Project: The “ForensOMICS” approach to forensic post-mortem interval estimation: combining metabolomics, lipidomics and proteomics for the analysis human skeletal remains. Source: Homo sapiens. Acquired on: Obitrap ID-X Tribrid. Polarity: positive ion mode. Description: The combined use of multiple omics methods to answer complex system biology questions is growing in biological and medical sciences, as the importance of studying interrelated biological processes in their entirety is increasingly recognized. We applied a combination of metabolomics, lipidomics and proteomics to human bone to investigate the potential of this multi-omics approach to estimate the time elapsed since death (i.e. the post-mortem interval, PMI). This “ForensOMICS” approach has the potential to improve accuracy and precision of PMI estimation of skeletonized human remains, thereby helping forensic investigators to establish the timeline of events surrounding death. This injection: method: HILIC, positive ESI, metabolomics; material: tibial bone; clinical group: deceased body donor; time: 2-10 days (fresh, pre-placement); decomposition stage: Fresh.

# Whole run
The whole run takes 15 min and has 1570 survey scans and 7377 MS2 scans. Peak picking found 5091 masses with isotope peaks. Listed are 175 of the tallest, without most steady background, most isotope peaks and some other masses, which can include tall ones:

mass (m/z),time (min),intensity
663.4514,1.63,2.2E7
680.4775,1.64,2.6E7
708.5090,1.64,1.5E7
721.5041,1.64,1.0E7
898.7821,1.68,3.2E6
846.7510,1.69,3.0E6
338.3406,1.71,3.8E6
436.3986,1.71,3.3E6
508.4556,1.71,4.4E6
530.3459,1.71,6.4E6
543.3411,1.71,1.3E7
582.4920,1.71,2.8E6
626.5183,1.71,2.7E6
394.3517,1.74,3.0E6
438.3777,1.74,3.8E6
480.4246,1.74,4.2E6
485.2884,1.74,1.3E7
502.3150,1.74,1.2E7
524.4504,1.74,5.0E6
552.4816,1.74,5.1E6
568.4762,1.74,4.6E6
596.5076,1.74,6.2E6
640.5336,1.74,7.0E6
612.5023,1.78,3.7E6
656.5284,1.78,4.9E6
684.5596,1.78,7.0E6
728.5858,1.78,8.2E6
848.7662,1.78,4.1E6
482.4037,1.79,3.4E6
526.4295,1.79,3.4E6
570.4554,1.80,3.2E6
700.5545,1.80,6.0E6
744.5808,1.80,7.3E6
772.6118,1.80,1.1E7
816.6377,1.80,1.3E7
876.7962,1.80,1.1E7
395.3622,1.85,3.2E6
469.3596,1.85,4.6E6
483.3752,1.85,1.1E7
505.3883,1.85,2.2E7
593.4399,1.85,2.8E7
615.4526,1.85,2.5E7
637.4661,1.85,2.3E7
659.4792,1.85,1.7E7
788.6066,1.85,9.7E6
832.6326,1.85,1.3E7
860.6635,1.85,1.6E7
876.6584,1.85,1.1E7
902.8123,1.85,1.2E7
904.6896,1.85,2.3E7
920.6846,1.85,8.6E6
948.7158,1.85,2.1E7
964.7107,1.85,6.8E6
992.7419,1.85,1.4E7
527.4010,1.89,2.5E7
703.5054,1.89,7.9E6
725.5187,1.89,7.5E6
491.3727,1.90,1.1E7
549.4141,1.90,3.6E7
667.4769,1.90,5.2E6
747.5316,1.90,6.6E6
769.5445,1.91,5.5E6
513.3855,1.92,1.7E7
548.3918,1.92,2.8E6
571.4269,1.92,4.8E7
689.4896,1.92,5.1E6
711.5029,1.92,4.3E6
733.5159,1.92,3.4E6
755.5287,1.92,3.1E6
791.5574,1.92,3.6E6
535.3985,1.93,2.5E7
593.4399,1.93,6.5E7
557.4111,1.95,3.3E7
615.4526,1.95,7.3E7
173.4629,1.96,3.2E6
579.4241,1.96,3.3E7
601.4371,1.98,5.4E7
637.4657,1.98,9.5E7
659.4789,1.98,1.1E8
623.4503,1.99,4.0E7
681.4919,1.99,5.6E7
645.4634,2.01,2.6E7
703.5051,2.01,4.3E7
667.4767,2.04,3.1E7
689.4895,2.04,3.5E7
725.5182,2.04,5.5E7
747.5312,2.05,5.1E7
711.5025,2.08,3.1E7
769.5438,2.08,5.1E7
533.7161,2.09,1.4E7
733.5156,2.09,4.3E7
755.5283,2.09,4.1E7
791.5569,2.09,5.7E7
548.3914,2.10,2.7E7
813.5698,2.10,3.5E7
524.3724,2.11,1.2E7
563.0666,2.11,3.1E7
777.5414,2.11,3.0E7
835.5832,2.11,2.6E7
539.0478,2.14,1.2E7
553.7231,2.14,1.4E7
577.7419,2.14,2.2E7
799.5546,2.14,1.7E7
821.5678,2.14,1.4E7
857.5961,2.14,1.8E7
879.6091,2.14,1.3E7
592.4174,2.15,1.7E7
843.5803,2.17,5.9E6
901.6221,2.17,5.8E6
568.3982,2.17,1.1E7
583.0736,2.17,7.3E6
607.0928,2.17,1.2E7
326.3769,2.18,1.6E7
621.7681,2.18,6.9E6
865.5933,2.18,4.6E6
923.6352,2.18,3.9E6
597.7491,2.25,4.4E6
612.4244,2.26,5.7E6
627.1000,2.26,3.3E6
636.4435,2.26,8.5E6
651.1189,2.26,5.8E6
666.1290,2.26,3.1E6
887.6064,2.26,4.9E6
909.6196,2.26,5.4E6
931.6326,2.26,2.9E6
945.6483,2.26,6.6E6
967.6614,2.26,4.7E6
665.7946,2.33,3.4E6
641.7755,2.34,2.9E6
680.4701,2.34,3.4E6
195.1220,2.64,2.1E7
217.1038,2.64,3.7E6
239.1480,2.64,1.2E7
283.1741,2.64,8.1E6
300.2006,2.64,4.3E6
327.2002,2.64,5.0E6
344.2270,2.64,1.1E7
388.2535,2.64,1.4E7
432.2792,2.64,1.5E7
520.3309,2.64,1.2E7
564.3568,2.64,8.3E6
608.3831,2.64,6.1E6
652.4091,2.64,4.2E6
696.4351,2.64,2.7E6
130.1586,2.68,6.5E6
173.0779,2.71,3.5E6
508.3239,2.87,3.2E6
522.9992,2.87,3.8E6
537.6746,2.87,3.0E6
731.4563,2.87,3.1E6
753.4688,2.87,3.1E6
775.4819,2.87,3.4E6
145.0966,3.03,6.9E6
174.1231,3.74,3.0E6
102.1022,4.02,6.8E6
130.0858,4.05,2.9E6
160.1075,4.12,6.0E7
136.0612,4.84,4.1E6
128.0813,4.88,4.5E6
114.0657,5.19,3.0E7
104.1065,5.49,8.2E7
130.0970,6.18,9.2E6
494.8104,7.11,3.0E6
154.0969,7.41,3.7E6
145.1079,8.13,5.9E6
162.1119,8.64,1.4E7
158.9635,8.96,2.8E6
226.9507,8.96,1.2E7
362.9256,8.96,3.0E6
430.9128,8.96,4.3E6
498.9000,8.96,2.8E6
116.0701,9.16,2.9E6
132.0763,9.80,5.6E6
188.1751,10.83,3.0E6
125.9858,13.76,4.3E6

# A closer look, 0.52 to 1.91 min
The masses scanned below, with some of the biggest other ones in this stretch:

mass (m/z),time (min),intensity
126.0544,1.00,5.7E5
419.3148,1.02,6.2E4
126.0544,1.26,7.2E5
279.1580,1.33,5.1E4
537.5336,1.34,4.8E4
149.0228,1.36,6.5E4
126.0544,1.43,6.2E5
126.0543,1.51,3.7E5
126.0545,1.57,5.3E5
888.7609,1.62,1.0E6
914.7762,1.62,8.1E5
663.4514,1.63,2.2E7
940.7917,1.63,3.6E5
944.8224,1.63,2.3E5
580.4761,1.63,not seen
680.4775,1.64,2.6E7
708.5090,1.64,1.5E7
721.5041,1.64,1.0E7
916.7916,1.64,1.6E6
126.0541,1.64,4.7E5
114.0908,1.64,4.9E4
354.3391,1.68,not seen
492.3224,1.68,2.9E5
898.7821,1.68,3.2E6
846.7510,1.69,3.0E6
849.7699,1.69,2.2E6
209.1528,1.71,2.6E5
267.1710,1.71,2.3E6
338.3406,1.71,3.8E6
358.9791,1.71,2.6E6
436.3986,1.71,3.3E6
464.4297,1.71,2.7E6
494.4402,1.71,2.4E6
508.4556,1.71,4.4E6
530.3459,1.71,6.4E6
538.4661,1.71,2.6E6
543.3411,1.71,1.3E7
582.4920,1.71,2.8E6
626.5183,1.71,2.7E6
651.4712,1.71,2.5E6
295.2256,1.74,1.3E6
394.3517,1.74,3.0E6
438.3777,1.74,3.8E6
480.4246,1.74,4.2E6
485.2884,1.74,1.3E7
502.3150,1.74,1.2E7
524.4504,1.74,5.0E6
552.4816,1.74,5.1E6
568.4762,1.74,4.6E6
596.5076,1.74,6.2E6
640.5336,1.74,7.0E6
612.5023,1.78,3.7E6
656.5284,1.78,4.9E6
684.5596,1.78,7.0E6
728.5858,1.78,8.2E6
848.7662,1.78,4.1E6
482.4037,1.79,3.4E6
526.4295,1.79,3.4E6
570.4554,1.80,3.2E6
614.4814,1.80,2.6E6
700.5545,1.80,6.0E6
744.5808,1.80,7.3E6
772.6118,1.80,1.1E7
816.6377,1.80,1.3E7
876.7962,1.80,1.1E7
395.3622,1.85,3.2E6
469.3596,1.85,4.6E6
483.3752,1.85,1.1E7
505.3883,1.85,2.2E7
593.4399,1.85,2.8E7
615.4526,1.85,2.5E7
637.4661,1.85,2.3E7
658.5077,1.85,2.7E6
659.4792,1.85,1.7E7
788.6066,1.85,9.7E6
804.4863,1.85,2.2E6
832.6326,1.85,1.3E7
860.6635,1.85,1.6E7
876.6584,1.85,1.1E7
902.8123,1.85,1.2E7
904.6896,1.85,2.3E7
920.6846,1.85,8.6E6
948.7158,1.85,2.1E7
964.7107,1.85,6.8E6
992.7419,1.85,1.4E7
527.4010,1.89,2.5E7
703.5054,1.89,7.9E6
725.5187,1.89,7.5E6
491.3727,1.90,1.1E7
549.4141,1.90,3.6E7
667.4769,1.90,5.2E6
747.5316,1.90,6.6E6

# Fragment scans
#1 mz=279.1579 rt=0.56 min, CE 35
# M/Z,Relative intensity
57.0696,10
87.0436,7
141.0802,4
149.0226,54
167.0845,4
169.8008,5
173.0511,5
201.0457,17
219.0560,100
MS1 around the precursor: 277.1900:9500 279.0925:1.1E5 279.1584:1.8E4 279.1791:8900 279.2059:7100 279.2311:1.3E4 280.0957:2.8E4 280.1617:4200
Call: Composition C16H23O4+; not identified further. The spectrum may be mixed.

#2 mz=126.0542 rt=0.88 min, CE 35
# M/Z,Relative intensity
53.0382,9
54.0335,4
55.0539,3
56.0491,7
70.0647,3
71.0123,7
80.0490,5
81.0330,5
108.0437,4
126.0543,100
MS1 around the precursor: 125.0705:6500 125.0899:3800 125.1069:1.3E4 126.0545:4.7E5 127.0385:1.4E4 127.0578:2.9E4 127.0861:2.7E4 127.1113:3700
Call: Composition C6H8NO2+; not identified further. Estimated probability 1.00.
Annotated peaks:
- 53.0382 = C4H5+ (C2H3NO2 lost)
- 54.0335 = C3H4N+ (C3H4O2 lost)
- 55.0539 = C4H7+ (C2HNO2 lost)
- 56.0491 = C3H6N+ (C3H2O2 lost)
- 70.0647 = C4H8N+ (C2O2 lost)
- 71.0123 = C3H3O2+ (C3H5N lost)
- 80.0490 = C5H6N+ (CH2O2 lost)
- 81.0330 = C5H5O+ (CH3NO lost)
- 108.0437 = C6H6NO+ (H2O lost)
- 126.0543 = precursor

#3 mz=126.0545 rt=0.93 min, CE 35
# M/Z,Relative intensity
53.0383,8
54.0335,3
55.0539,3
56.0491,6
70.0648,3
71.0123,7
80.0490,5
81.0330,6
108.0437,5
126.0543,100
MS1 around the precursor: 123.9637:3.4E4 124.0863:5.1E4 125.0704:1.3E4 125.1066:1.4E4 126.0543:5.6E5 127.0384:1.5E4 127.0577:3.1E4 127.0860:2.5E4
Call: Composition C6H8NO2+; not identified further. Estimated probability 1.00.
Annotated peaks:
- 53.0383 = C4H5+ (C2H3NO2 lost)
- 54.0335 = C3H4N+ (C3H4O2 lost)
- 55.0539 = C4H7+ (C2HNO2 lost)
- 56.0491 = C3H6N+ (C3H2O2 lost)
- 70.0648 = C4H8N+ (C2O2 lost)
- 71.0123 = C3H3O2+ (C3H5N lost)
- 80.0490 = C5H6N+ (CH2O2 lost)
- 81.0330 = C5H5O+ (CH3NO lost)
- 108.0437 = C6H6NO+ (H2O lost)
- 126.0543 = precursor

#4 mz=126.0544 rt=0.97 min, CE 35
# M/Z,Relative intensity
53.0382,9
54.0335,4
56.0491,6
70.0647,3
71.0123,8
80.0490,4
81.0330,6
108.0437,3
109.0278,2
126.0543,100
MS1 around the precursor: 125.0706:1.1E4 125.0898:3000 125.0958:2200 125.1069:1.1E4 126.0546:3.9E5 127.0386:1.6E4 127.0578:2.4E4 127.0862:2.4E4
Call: Composition C6H8NO2+; not identified further. Estimated probability 1.00.
Annotated peaks:
- 53.0382 = C4H5+ (C2H3NO2 lost)
- 54.0335 = C3H4N+ (C3H4O2 lost)
- 56.0491 = C3H6N+ (C3H2O2 lost)
- 70.0647 = C4H8N+ (C2O2 lost)
- 71.0123 = C3H3O2+ (C3H5N lost)
- 80.0490 = C5H6N+ (CH2O2 lost)
- 81.0330 = C5H5O+ (CH3NO lost)
- 108.0437 = C6H6NO+ (H2O lost)
- 109.0278 = C6H5O2+ (NH3 lost)
- 126.0543 = precursor

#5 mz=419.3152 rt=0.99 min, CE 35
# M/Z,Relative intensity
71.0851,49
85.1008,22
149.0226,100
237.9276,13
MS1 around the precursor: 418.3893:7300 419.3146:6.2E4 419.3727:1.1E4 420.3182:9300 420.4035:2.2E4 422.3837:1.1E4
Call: Composition C26H43O4+; not identified further. Estimated probability 0.92. Likely class: Benzene and substituted derivatives.
Candidates for C26H42O4 [M+H]+, with the chance of each:
- 0.34 Diisononyl phthalate, CC(C)CCCCCCOC(=O)c1ccccc1C(=O)OCCCCCCC(C)C
- 0.06 Maxacalcitol, C=C1C(=CC=C2CCCC3(C)C2CCC3C(C)OCCC(C)(C)O)CC(O)CC1O
- 0.60 not listed
Annotated peaks:
- 71.0851 = C5H11+
- 85.1008 = C6H13+
- 149.0226 = C8H5O3+

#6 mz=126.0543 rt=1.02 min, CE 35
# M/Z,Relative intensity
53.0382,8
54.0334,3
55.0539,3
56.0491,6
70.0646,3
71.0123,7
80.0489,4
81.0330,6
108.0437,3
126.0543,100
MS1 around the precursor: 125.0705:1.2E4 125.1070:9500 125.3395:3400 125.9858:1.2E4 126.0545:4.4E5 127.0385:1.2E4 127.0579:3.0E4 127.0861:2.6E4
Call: Composition C6H8NO2+; not identified further. Estimated probability 1.00.
Annotated peaks:
- 53.0382 = C4H5+ (C2H3NO2 lost)
- 54.0334 = C3H4N+ (C3H4O2 lost)
- 55.0539 = C4H7+ (C2HNO2 lost)
- 56.0491 = C3H6N+ (C3H2O2 lost)
- 70.0646 = C4H8N+ (C2O2 lost)
- 71.0123 = C3H3O2+ (C3H5N lost)
- 80.0489 = C5H6N+ (CH2O2 lost)
- 81.0330 = C5H5O+ (CH3NO lost)
- 108.0437 = C6H6NO+ (H2O lost)
- 126.0543 = precursor

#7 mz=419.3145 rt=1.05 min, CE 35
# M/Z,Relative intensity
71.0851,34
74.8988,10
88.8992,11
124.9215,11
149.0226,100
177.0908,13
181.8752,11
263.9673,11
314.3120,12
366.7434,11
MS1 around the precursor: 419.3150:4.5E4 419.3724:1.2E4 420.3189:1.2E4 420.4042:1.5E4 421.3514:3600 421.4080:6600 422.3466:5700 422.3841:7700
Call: Composition C26H43O4+; not identified further. Estimated probability 0.98. Likely class: Benzene and substituted derivatives.
Annotated peaks:
- 71.0851 = C5H11+
- 149.0226 = C8H5O3+
- 177.0908 = C11H13O2+

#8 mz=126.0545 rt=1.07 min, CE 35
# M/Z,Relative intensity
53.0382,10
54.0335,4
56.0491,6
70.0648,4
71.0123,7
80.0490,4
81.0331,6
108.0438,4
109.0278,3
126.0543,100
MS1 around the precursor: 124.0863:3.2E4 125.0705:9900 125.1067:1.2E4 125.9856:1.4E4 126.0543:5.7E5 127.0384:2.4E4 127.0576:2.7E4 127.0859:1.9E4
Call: Composition C6H8NO2+; not identified further. Estimated probability 1.00.
Annotated peaks:
- 53.0382 = C4H5+ (C2H3NO2 lost)
- 54.0335 = C3H4N+ (C3H4O2 lost)
- 56.0491 = C3H6N+ (C3H2O2 lost)
- 70.0648 = C4H8N+ (C2O2 lost)
- 71.0123 = C3H3O2+ (C3H5N lost)
- 80.0490 = C5H6N+ (CH2O2 lost)
- 81.0331 = C5H5O+ (CH3NO lost)
- 108.0438 = C6H6NO+ (H2O lost)
- 109.0278 = C6H5O2+ (NH3 lost)
- 126.0543 = precursor

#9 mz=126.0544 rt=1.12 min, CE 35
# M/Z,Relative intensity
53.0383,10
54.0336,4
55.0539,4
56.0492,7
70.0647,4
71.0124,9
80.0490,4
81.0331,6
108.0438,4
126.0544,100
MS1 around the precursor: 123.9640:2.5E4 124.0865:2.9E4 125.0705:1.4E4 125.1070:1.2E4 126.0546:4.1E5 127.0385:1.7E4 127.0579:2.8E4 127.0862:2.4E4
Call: Composition C6H8NO2+; not identified further. Estimated probability 1.00.
Annotated peaks:
- 53.0383 = C4H5+ (C2H3NO2 lost)
- 54.0336 = C3H4N+ (C3H4O2 lost)
- 55.0539 = C4H7+ (C2HNO2 lost)
- 56.0492 = C3H6N+ (C3H2O2 lost)
- 70.0647 = C4H8N+ (C2O2 lost)
- 71.0124 = C3H3O2+ (C3H5N lost)
- 80.0490 = C5H6N+ (CH2O2 lost)
- 81.0331 = C5H5O+ (CH3NO lost)
- 108.0438 = C6H6NO+ (H2O lost)
- 126.0544 = precursor

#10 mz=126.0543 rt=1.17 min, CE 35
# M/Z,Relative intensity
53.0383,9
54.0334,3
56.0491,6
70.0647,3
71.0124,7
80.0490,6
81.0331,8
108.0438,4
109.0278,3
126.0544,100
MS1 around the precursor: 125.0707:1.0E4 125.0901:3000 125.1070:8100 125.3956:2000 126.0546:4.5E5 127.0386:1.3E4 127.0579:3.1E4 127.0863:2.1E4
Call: Composition C6H8NO2+; not identified further. Estimated probability 1.00.
Annotated peaks:
- 53.0383 = C4H5+ (C2H3NO2 lost)
- 54.0334 = C3H4N+ (C3H4O2 lost)
- 56.0491 = C3H6N+ (C3H2O2 lost)
- 70.0647 = C4H8N+ (C2O2 lost)
- 71.0124 = C3H3O2+ (C3H5N lost)
- 80.0490 = C5H6N+ (CH2O2 lost)
- 81.0331 = C5H5O+ (CH3NO lost)
- 108.0438 = C6H6NO+ (H2O lost)
- 109.0278 = C6H5O2+ (NH3 lost)
- 126.0544 = precursor

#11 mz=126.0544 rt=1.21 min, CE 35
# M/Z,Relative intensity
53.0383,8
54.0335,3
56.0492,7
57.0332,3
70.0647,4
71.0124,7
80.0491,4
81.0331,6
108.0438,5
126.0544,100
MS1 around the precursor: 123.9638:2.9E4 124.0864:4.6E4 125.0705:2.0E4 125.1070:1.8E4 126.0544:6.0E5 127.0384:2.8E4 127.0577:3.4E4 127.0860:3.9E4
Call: Composition C6H8NO2+; not identified further. Estimated probability 1.00.
Annotated peaks:
- 53.0383 = C4H5+ (C2H3NO2 lost)
- 54.0335 = C3H4N+ (C3H4O2 lost)
- 56.0492 = C3H6N+ (C3H2O2 lost)
- 57.0332 = C3H5O+ (C3H3NO lost)
- 70.0647 = C4H8N+ (C2O2 lost)
- 71.0124 = C3H3O2+ (C3H5N lost)
- 80.0491 = C5H6N+ (CH2O2 lost)
- 81.0331 = C5H5O+ (CH3NO lost)
- 108.0438 = C6H6NO+ (H2O lost)
- 126.0544 = precursor

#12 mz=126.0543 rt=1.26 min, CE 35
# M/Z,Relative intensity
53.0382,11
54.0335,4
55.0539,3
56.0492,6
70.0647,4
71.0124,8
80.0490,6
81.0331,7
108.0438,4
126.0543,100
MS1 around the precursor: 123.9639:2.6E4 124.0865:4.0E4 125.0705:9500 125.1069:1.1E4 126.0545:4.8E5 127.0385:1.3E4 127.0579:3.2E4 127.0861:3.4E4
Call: Composition C6H8NO2+; not identified further. Estimated probability 1.00.
Annotated peaks:
- 53.0382 = C4H5+ (C2H3NO2 lost)
- 54.0335 = C3H4N+ (C3H4O2 lost)
- 55.0539 = C4H7+ (C2HNO2 lost)
- 56.0492 = C3H6N+ (C3H2O2 lost)
- 70.0647 = C4H8N+ (C2O2 lost)
- 71.0124 = C3H3O2+ (C3H5N lost)
- 80.0490 = C5H6N+ (CH2O2 lost)
- 81.0331 = C5H5O+ (CH3NO lost)
- 108.0438 = C6H6NO+ (H2O lost)
- 126.0543 = precursor

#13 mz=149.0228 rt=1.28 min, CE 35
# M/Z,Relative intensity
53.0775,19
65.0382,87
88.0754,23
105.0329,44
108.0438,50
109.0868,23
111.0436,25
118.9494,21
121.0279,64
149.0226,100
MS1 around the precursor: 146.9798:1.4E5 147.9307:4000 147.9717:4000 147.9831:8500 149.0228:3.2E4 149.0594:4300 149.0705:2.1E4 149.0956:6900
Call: Composition C8H5O3+; not identified further. May be an in-source fragment. Estimated probability 1.00.
Annotated peaks:
- 65.0382 = C5H5+ (C3O3 lost)
- 105.0329 = C7H5O+ (CO2 lost)
- 121.0279 = C7H5O2+ (CO lost)
- 149.0226 = precursor

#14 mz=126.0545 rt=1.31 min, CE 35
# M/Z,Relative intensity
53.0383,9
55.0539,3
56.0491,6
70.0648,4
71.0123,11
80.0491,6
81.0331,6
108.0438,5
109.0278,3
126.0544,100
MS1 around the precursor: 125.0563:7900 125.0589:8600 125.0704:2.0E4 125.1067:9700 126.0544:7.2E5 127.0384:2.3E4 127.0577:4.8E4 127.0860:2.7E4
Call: Composition C6H8NO2+; not identified further. Estimated probability 1.00.
Annotated peaks:
- 53.0383 = C4H5+ (C2H3NO2 lost)
- 55.0539 = C4H7+ (C2HNO2 lost)
- 56.0491 = C3H6N+ (C3H2O2 lost)
- 70.0648 = C4H8N+ (C2O2 lost)
- 71.0123 = C3H3O2+ (C3H5N lost)
- 80.0491 = C5H6N+ (CH2O2 lost)
- 81.0331 = C5H5O+ (CH3NO lost)
- 108.0438 = C6H6NO+ (H2O lost)
- 109.0278 = C6H5O2+ (NH3 lost)
- 126.0544 = precursor

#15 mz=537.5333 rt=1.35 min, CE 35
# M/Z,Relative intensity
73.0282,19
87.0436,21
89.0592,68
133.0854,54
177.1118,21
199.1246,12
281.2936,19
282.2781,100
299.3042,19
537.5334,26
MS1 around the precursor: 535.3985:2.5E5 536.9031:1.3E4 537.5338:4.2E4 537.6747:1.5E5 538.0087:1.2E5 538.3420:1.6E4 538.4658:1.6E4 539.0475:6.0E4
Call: C34H69N2O2+; most likely C34H68N2O2 as [M+H]+. No structure assigned. Estimated probability 0.71. The spectrum may be mixed.
Candidates for C34H68N2O2 [M+H]+, with the chance of each:
- 0.39 N-[2-(hexadecanoylamino)ethyl]hexadecanamide, CCCCCCCCCCCCCCCC(=O)NCCNC(=O)CCCCCCCCCCCCCCC
- 0.07 2-hexyl-N-[2-(2-hexyldecanoylamino)ethyl]decanamide, CCCCCCCCC(CCCCCC)C(=O)NCCNC(=O)C(CCCCCC)CCCCCCCC
- 0.54 not listed
Annotated peaks:
- 73.0282 = C3H5O2+
- 87.0436 = C4H7O2+
- 281.2936 = C18H37N2+
- 282.2781 = C18H36NO+
- 299.3042 = C18H39N2O+
- 537.5334 = precursor

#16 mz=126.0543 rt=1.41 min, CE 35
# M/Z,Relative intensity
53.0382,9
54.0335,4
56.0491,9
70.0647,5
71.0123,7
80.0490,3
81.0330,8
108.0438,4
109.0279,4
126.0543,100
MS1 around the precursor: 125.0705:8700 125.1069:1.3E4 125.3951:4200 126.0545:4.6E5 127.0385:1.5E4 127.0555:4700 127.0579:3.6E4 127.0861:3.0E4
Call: Composition C6H8NO2+; not identified further. Estimated probability 1.00.
Annotated peaks:
- 53.0382 = C4H5+ (C2H3NO2 lost)
- 54.0335 = C3H4N+ (C3H4O2 lost)
- 56.0491 = C3H6N+ (C3H2O2 lost)
- 70.0647 = C4H8N+ (C2O2 lost)
- 71.0123 = C3H3O2+ (C3H5N lost)
- 80.0490 = C5H6N+ (CH2O2 lost)
- 81.0330 = C5H5O+ (CH3NO lost)
- 108.0438 = C6H6NO+ (H2O lost)
- 109.0279 = C6H5O2+ (NH3 lost)
- 126.0543 = precursor

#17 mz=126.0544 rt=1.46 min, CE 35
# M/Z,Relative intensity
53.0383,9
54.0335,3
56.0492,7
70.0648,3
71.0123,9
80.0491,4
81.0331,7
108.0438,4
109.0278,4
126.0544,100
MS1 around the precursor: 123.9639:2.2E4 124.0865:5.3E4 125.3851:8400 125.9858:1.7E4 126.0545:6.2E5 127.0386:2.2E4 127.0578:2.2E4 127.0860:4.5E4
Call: Composition C6H8NO2+; not identified further. Estimated probability 1.00.
Annotated peaks:
- 53.0383 = C4H5+ (C2H3NO2 lost)
- 54.0335 = C3H4N+ (C3H4O2 lost)
- 56.0492 = C3H6N+ (C3H2O2 lost)
- 70.0648 = C4H8N+ (C2O2 lost)
- 71.0123 = C3H3O2+ (C3H5N lost)
- 80.0491 = C5H6N+ (CH2O2 lost)
- 81.0331 = C5H5O+ (CH3NO lost)
- 108.0438 = C6H6NO+ (H2O lost)
- 109.0278 = C6H5O2+ (NH3 lost)
- 126.0544 = precursor

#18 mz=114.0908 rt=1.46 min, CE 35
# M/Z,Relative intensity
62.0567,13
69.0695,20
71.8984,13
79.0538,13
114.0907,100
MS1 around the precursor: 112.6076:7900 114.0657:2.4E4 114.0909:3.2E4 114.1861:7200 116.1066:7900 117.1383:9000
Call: Composition C6H12NO+; not identified further. Estimated probability 1.00.
Annotated peaks:
- 69.0695 = C5H9+ (CH3NO lost)
- 79.0538 = C6H7+ (H2O + NH3 lost)
- 114.0907 = precursor

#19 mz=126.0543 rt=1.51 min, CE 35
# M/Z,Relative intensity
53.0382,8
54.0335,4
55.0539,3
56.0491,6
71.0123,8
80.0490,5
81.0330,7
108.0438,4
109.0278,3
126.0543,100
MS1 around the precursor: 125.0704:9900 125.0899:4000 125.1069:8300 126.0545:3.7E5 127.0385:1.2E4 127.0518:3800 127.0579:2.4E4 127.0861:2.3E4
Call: Composition C6H8NO2+; not identified further. Estimated probability 1.00.
Annotated peaks:
- 53.0382 = C4H5+ (C2H3NO2 lost)
- 54.0335 = C3H4N+ (C3H4O2 lost)
- 55.0539 = C4H7+ (C2HNO2 lost)
- 56.0491 = C3H6N+ (C3H2O2 lost)
- 71.0123 = C3H3O2+ (C3H5N lost)
- 80.0490 = C5H6N+ (CH2O2 lost)
- 81.0330 = C5H5O+ (CH3NO lost)
- 108.0438 = C6H6NO+ (H2O lost)
- 109.0278 = C6H5O2+ (NH3 lost)
- 126.0543 = precursor

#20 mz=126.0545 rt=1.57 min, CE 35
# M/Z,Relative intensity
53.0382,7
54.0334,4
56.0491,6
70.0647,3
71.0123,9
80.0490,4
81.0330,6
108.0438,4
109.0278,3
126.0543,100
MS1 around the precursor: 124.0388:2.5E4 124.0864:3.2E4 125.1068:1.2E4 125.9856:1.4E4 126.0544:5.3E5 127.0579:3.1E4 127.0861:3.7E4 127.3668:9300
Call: Composition C6H8NO2+; not identified further. Estimated probability 1.00.
Annotated peaks:
- 53.0382 = C4H5+ (C2H3NO2 lost)
- 54.0334 = C3H4N+ (C3H4O2 lost)
- 56.0491 = C3H6N+ (C3H2O2 lost)
- 70.0647 = C4H8N+ (C2O2 lost)
- 71.0123 = C3H3O2+ (C3H5N lost)
- 80.0490 = C5H6N+ (CH2O2 lost)
- 81.0330 = C5H5O+ (CH3NO lost)
- 108.0438 = C6H6NO+ (H2O lost)
- 109.0278 = C6H5O2+ (NH3 lost)
- 126.0543 = precursor

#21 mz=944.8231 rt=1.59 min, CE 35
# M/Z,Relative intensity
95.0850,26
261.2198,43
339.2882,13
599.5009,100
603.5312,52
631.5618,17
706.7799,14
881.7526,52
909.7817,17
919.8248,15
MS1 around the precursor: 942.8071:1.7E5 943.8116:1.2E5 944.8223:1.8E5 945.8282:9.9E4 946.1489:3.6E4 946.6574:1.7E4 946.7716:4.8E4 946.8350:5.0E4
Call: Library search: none. Formula: undetermined.

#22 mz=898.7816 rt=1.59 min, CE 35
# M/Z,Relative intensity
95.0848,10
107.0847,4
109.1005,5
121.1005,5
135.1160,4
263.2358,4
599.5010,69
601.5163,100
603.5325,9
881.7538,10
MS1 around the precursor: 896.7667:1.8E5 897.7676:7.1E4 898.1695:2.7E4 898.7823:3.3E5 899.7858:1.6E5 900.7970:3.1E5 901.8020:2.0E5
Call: Lipid: TG 54:5 (C57H100O6, [M+NH4]+).
Annotated peaks:
- 95.0848 = C7H11+
- 107.0847 = C8H11+
- 109.1005 = C8H13+
- 121.1005 = C9H13+
- 135.1160 = C10H15+
- 263.2358 = C18H31O+
- 599.5010 = C39H67O4+
- 601.5163 = C39H69O4+
- 603.5325 = C39H71O4+
- 881.7538 = C57H101O6+ (NH3 lost)

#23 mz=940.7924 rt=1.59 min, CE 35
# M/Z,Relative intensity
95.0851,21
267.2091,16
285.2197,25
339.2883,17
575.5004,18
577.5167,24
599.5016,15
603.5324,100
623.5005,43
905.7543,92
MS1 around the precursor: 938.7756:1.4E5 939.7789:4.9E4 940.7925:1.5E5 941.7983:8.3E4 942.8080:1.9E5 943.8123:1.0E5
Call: Best ion formula, uncertain: C59H106NO7+.
Annotated peaks:
- 95.0851 = C7H11+
- 267.2091 = C20H27+
- 285.2197 = C20H29O+
- 339.2883 = C21H39O3+
- 575.5004 = C37H67O4+
- 577.5167 = C37H69O4+
- 599.5016 = C39H67O4+
- 603.5324 = C39H71O4+
- 623.5005 = C41H67O4+
- 905.7543 = C59H101O6+ (H2O + NH3 lost)

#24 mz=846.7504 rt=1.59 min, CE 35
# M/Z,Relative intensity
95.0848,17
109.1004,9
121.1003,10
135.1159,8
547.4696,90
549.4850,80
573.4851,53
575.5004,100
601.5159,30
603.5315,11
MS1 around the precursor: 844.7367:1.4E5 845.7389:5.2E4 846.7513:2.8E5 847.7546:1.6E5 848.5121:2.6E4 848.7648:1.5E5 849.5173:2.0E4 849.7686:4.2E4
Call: triacylglycerol; TG 50:3; C53H96O6; [M+NH4]+.
Annotated peaks:
- 95.0848 = C7H11+
- 109.1004 = C8H13+
- 121.1003 = C9H13+
- 135.1159 = C10H15+
- 547.4696 = C35H63O4+
- 549.4850 = C35H65O4+
- 573.4851 = C37H65O4+
- 575.5004 = C37H67O4+
- 601.5159 = C39H69O4+
- 603.5315 = C39H71O4+

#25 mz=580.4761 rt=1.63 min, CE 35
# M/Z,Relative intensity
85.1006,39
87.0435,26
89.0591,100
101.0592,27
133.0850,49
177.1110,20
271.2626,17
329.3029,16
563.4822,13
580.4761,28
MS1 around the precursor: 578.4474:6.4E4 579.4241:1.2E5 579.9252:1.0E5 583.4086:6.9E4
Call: Composition C31H66NO8+; not identified further. Estimated probability 0.91.
Annotated peaks:
- 85.1006 = C6H13+
- 87.0435 = C4H7O2+
- 101.0592 = C5H9O2+
- 271.2626 = C17H35O2+
- 329.3029 = C20H41O3+
- 580.4761 = precursor

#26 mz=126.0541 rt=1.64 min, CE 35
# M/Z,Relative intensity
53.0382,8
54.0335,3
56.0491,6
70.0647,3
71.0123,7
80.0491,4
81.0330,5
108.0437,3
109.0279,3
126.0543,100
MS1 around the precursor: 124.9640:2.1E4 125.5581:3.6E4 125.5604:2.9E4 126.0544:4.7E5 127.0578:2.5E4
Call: C6H8NO2+; most likely C6H7NO2 as [M+H]+. No structure assigned. Estimated probability 0.99.
Candidates for C6H7NO2 [M+H]+, with the chance of each:
- 0.06 2-methyl-4H-1,4-oxazepin-5-one, CC1=CNC(=O)C=CO1
- 0.04 Cc1occc(=O)c1N (in silico)
- 0.03 Cc1c(N)occc1=O (in silico)
- 0.87 not listed
Annotated peaks:
- 53.0382 = C4H5+ (C2H3NO2 lost)
- 54.0335 = C3H4N+ (C3H4O2 lost)
- 56.0491 = C3H6N+ (C3H2O2 lost)
- 70.0647 = C4H8N+ (C2O2 lost)
- 71.0123 = C3H3O2+ (C3H5N lost)
- 80.0491 = C5H6N+ (CH2O2 lost)
- 81.0330 = C5H5O+ (CH3NO lost)
- 108.0437 = C6H6NO+ (H2O lost)
- 109.0279 = C6H5O2+ (NH3 lost)
- 126.0543 = precursor

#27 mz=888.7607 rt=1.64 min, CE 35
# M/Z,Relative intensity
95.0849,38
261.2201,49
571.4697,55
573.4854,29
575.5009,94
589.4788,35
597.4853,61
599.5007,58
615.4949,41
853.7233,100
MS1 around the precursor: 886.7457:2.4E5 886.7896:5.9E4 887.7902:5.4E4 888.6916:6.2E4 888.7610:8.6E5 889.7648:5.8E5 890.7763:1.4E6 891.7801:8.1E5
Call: Best ion formula, uncertain: C55H102NO7+.
Annotated peaks:
- 95.0849 = C7H11+
- 261.2201 = C18H29O+
- 571.4697 = C37H63O4+
- 573.4854 = C37H65O4+
- 575.5009 = C37H67O4+
- 589.4788 = C37H65O5+
- 599.5007 = C39H67O4+
- 615.4949 = C39H67O5+
- 853.7233 = C55H97O6+ (H2O + NH3 lost)

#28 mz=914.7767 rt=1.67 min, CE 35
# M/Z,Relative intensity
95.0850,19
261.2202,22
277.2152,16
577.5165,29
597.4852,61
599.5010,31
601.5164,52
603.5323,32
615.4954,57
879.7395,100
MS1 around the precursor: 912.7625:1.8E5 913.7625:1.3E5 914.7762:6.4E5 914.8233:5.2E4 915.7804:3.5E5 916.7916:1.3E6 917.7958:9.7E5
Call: C57H104NO7+; most likely C57H100O7 as [M+NH4]+. No structure assigned. Estimated probability 0.94.
Annotated peaks:
- 95.0850 = C7H11+
- 261.2202 = C18H29O+
- 277.2152 = C18H29O2+
- 577.5165 = C37H69O4+
- 597.4852 = C39H65O4+
- 599.5010 = C39H67O4+
- 601.5164 = C39H69O4+
- 603.5323 = C39H71O4+
- 615.4954 = C39H67O5+
- 879.7395 = C57H99O6+ (H2O + NH3 lost)

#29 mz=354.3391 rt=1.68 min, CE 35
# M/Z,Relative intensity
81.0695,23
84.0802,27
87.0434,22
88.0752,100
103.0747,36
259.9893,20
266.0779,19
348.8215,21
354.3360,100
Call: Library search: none. Formula: undetermined.

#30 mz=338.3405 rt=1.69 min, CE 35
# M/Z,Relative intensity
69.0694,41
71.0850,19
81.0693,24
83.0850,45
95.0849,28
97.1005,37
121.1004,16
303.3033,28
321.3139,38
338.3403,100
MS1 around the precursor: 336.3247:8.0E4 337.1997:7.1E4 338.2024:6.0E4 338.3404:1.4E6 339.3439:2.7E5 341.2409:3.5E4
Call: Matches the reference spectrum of FA 22:1 amide: C22H43NO, ion [M+H]+.
Annotated peaks:
- 69.0694 = C5H9+
- 71.0850 = C5H11+
- 81.0693 = C6H9+
- 83.0850 = C6H11+
- 95.0849 = C7H11+
- 97.1005 = C7H13+
- 121.1004 = C9H13+
- 303.3033 = C22H39+ (H2O + NH3 lost)
- 321.3139 = C22H41O+ (NH3 lost)
- 338.3403 = precursor

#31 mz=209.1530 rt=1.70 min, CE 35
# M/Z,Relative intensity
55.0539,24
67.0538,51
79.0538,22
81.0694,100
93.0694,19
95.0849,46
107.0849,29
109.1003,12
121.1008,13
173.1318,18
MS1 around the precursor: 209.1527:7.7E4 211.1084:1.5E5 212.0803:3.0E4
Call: Composition C13H21O2+; not identified further. Estimated probability 1.00.
Annotated peaks:
- 55.0539 = C4H7+
- 67.0538 = C5H7+
- 79.0538 = C6H7+
- 81.0694 = C6H9+
- 93.0694 = C7H9+
- 95.0849 = C7H11+
- 107.0849 = C8H11+
- 109.1003 = C8H13+
- 121.1008 = C9H13+ (C4H8O2 lost)
- 173.1318 = C13H17+ (2 H2O lost)

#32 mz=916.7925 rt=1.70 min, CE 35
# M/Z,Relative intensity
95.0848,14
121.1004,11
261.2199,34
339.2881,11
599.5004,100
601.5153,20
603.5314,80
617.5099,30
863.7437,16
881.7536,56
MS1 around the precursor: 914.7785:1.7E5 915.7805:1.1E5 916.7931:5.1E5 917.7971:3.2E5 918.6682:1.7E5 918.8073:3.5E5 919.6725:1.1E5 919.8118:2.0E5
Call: Level 3: C57H102O7 | [M+NH4]+ | TG 54:4;O or isomer.
Annotated peaks:
- 121.1004 = C9H13+
- 261.2199 = C18H29O+
- 339.2881 = C21H39O3+
- 599.5004 = C39H67O4+
- 601.5153 = C39H69O4+
- 603.5314 = C39H71O4+
- 617.5099 = C39H69O5+
- 863.7437 = C57H99O5+ (2 H2O + NH3 lost)
- 881.7536 = C57H101O6+ (H2O + NH3 lost)

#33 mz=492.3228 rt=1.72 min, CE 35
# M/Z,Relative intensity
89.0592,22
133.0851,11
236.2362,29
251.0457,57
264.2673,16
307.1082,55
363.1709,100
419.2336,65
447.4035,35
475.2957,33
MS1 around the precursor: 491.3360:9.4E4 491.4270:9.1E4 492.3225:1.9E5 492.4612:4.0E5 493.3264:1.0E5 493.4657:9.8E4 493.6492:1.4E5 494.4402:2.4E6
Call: Composition C28H47NO4P+; not identified further. Estimated probability 0.94. Likely class: Organic phosphoric acids and derivatives.
Annotated peaks:
- 236.2362 = C16H30N+
- 251.0457 = C12H12O4P+
- 264.2673 = C18H34N+
- 307.1082 = C16H20O4P+
- 363.1709 = C20H28O4P+
- 419.2336 = C24H36O4P+ (C4H11N lost)
- 475.2957 = C28H44O4P+ (NH3 lost)

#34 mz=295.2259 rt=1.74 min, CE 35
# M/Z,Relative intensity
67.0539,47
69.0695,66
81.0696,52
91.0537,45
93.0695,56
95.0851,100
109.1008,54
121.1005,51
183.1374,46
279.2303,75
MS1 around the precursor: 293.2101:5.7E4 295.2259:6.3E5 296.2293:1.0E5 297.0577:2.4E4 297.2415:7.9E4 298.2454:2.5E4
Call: Composition C18H31O3+; not identified further. Estimated probability 0.99.
Annotated peaks:
- 67.0539 = C5H7+
- 69.0695 = C5H9+
- 81.0696 = C6H9+
- 91.0537 = C7H7+
- 93.0695 = C7H9+
- 95.0851 = C7H11+
- 109.1008 = C8H13+
- 121.1005 = C9H13+
- 183.1374 = C11H19O2+

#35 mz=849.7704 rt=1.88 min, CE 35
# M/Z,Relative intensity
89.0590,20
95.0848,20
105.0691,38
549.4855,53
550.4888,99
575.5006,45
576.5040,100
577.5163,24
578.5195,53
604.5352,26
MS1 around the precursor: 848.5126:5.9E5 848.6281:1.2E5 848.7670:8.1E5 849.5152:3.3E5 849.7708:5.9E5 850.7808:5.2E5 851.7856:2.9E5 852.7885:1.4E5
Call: Composition C53H102NO6+; not identified further. The selected precursor is its M+1 isotope peak.

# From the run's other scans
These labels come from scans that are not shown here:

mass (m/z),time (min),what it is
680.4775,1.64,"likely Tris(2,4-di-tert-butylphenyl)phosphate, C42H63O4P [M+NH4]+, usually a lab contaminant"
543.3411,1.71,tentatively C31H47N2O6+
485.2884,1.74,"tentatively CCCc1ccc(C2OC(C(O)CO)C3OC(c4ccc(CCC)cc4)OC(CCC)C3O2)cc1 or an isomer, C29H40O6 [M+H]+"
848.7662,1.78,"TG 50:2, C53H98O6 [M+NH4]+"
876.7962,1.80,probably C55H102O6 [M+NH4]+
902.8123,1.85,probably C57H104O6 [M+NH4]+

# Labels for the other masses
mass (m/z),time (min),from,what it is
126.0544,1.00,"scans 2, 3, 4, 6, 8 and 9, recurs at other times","C6H8NO2+ (perhaps background, or a peak's tail)"
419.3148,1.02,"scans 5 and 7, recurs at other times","C26H43O4+ (perhaps background, or a peak's tail)"
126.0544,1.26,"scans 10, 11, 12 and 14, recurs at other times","C6H8NO2+ (perhaps background, or a peak's tail)"
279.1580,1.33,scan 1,probably C16H23O4+ (the spectrum may be mixed)
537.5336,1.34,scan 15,probably C34H68N2O2 [M+H]+ (the spectrum may be mixed)
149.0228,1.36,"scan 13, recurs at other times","C8H5O3+ (perhaps background, or a peak's tail)"
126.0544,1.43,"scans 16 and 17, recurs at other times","C6H8NO2+ (perhaps background, or a peak's tail)"
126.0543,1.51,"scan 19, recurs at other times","C6H8NO2+ (perhaps background, or a peak's tail)"
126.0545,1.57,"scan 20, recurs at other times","C6H8NO2+ (perhaps background, or a peak's tail)"
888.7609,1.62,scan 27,tentatively C55H102NO7+
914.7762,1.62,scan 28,probably C57H100O7 [M+NH4]+
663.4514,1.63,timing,"probably [M+H]+ of the molecule that gives 680.4775 (likely Tris(2,4-di-tert-butylphenyl)phosphate), usually a lab contaminant"
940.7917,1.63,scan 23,tentatively C59H106NO7+
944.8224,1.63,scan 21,unknown
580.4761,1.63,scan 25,"C31H66NO8+ (not in the survey scan, so doubtful)"
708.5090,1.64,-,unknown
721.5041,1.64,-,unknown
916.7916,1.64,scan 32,"tentatively TG 54:4;O or an isomer, C57H102O7 [M+NH4]+"
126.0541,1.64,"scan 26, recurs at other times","probably C6H7NO2 [M+H]+ (perhaps background, or a peak's tail)"
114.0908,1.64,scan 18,C6H12NO+
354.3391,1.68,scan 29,unknown
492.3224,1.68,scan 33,C28H47NO4P+
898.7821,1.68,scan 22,"TG 54:5, C57H100O6 [M+NH4]+"
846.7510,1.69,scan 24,"TG 50:3, C53H96O6 [M+NH4]+"
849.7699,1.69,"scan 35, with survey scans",probably an isotope peak of 848.7662
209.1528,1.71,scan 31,C13H21O2+
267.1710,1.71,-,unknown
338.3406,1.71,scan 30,"putatively FA 22:1 amide, C22H43NO [M+H]+, usually a lab contaminant"
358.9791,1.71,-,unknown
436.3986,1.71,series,"probably an ethoxylated polymer, in a series with steps of C2H4O"
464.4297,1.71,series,"probably an ethoxylated polymer, in a series with steps of C2H4O"
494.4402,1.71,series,"probably an ethoxylated polymer, in a series with steps of C2H4O"
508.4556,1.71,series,"probably an ethoxylated polymer, in a series with steps of C2H4O"
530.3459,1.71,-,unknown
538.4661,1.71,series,"probably an ethoxylated polymer, in a series with steps of C2H4O"
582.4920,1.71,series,"probably an ethoxylated polymer, in a series with steps of C2H4O"
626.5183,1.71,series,"probably an ethoxylated polymer, in a series with steps of C2H4O"
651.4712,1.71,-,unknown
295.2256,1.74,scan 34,C18H31O3+
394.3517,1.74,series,"probably an ethoxylated polymer, in a series with steps of C2H4O"
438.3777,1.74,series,"probably an ethoxylated polymer, in a series with steps of C2H4O"
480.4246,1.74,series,"probably an ethoxylated polymer, in a series with steps of C2H4O"
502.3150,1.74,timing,probably [M+NH4]+ of the molecule that gives 485.2884 (C29H40O6)
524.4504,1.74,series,"probably an ethoxylated polymer, in a series with steps of C2H4O"
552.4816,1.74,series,"probably an ethoxylated polymer, in a series with steps of C2H4O"
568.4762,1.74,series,"probably an ethoxylated polymer, in a series with steps of C2H4O"
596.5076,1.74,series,"probably an ethoxylated polymer, in a series with steps of C2H4O"
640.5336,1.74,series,"probably an ethoxylated polymer, in a series with steps of C2H4O"
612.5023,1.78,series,"probably an ethoxylated polymer, in a series with steps of C2H4O"
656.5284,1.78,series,"probably an ethoxylated polymer, in a series with steps of C2H4O"
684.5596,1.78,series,"probably an ethoxylated polymer, in a series with steps of C2H4O"
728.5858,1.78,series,"probably an ethoxylated polymer, in a series with steps of C2H4O"
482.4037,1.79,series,"probably an ethoxylated polymer, in a series with steps of C2H4O"
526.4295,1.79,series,"probably an ethoxylated polymer, in a series with steps of C2H4O"
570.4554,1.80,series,"probably an ethoxylated polymer, in a series with steps of C2H4O"
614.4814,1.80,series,"probably an ethoxylated polymer, in a series with steps of C2H4O"
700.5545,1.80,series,"probably an ethoxylated polymer, in a series with steps of C2H4O"
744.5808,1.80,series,"probably an ethoxylated polymer, in a series with steps of C2H4O"
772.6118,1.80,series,"probably an ethoxylated polymer, in a series with steps of C2H4O"
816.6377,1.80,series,"probably an ethoxylated polymer, in a series with steps of C2H4O"
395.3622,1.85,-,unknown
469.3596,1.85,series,"probably an ethoxylated polymer, in a series with steps of C2H4O"
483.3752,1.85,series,"probably an ethoxylated polymer, in a series with steps of C2H4O"
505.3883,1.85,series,"probably an ethoxylated polymer, in a series with steps of C2H4O"
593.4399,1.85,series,"probably an ethoxylated polymer, in a series with steps of C2H4O"
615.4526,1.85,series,"probably an ethoxylated polymer, in a series with steps of C2H4O"
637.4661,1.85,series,"probably an ethoxylated polymer, in a series with steps of C2H4O"
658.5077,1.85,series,"probably an ethoxylated polymer, in a series with steps of C2H4O"
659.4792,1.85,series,"probably an ethoxylated polymer, in a series with steps of C2H4O"
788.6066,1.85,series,"probably an ethoxylated polymer, in a series with steps of C2H4O"
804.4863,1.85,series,"probably an ethoxylated polymer, in a series with steps of C2H4O"
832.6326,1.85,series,"probably an ethoxylated polymer, in a series with steps of C2H4O"
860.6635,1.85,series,"probably an ethoxylated polymer, in a series with steps of C2H4O"
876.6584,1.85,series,"probably an ethoxylated polymer, in a series with steps of C2H4O"
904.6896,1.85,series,"probably an ethoxylated polymer, in a series with steps of C2H4O"
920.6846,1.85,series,"probably an ethoxylated polymer, in a series with steps of C2H4O"
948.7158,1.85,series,"probably an ethoxylated polymer, in a series with steps of C2H4O"
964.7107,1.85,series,"probably an ethoxylated polymer, in a series with steps of C2H4O"
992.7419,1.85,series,"probably an ethoxylated polymer, in a series with steps of C2H4O"
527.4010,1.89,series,"probably an ethoxylated polymer, in a series with steps of C2H4O"
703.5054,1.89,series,"probably an ethoxylated polymer, in a series with steps of C2H4O"
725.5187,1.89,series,"probably an ethoxylated polymer, in a series with steps of C2H4O"
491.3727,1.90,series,"probably an ethoxylated polymer, in a series with steps of C2H4O"
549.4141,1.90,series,"probably an ethoxylated polymer, in a series with steps of C2H4O"
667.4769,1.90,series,"probably an ethoxylated polymer, in a series with steps of C2H4O"
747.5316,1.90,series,"probably an ethoxylated polymer, in a series with steps of C2H4O"

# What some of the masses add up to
- At 1.64 min, 2 masses probably come from one molecule, likely Tris(2,4-di-tert-butylphenyl)phosphate (C42H63O4P), usually a lab contaminant: 680.4775 [M+NH4]+ and 663.4514 [M+H]+.
- At 1.74 min, 2 masses probably come from one molecule, tentatively CCCc1ccc(C2OC(C(O)CO)C3OC(c4ccc(CCC)cc4)OC(CCC)C3O2)cc1 or an isomer (C29H40O6): 485.2884 [M+H]+ and 502.3150 [M+NH4]+.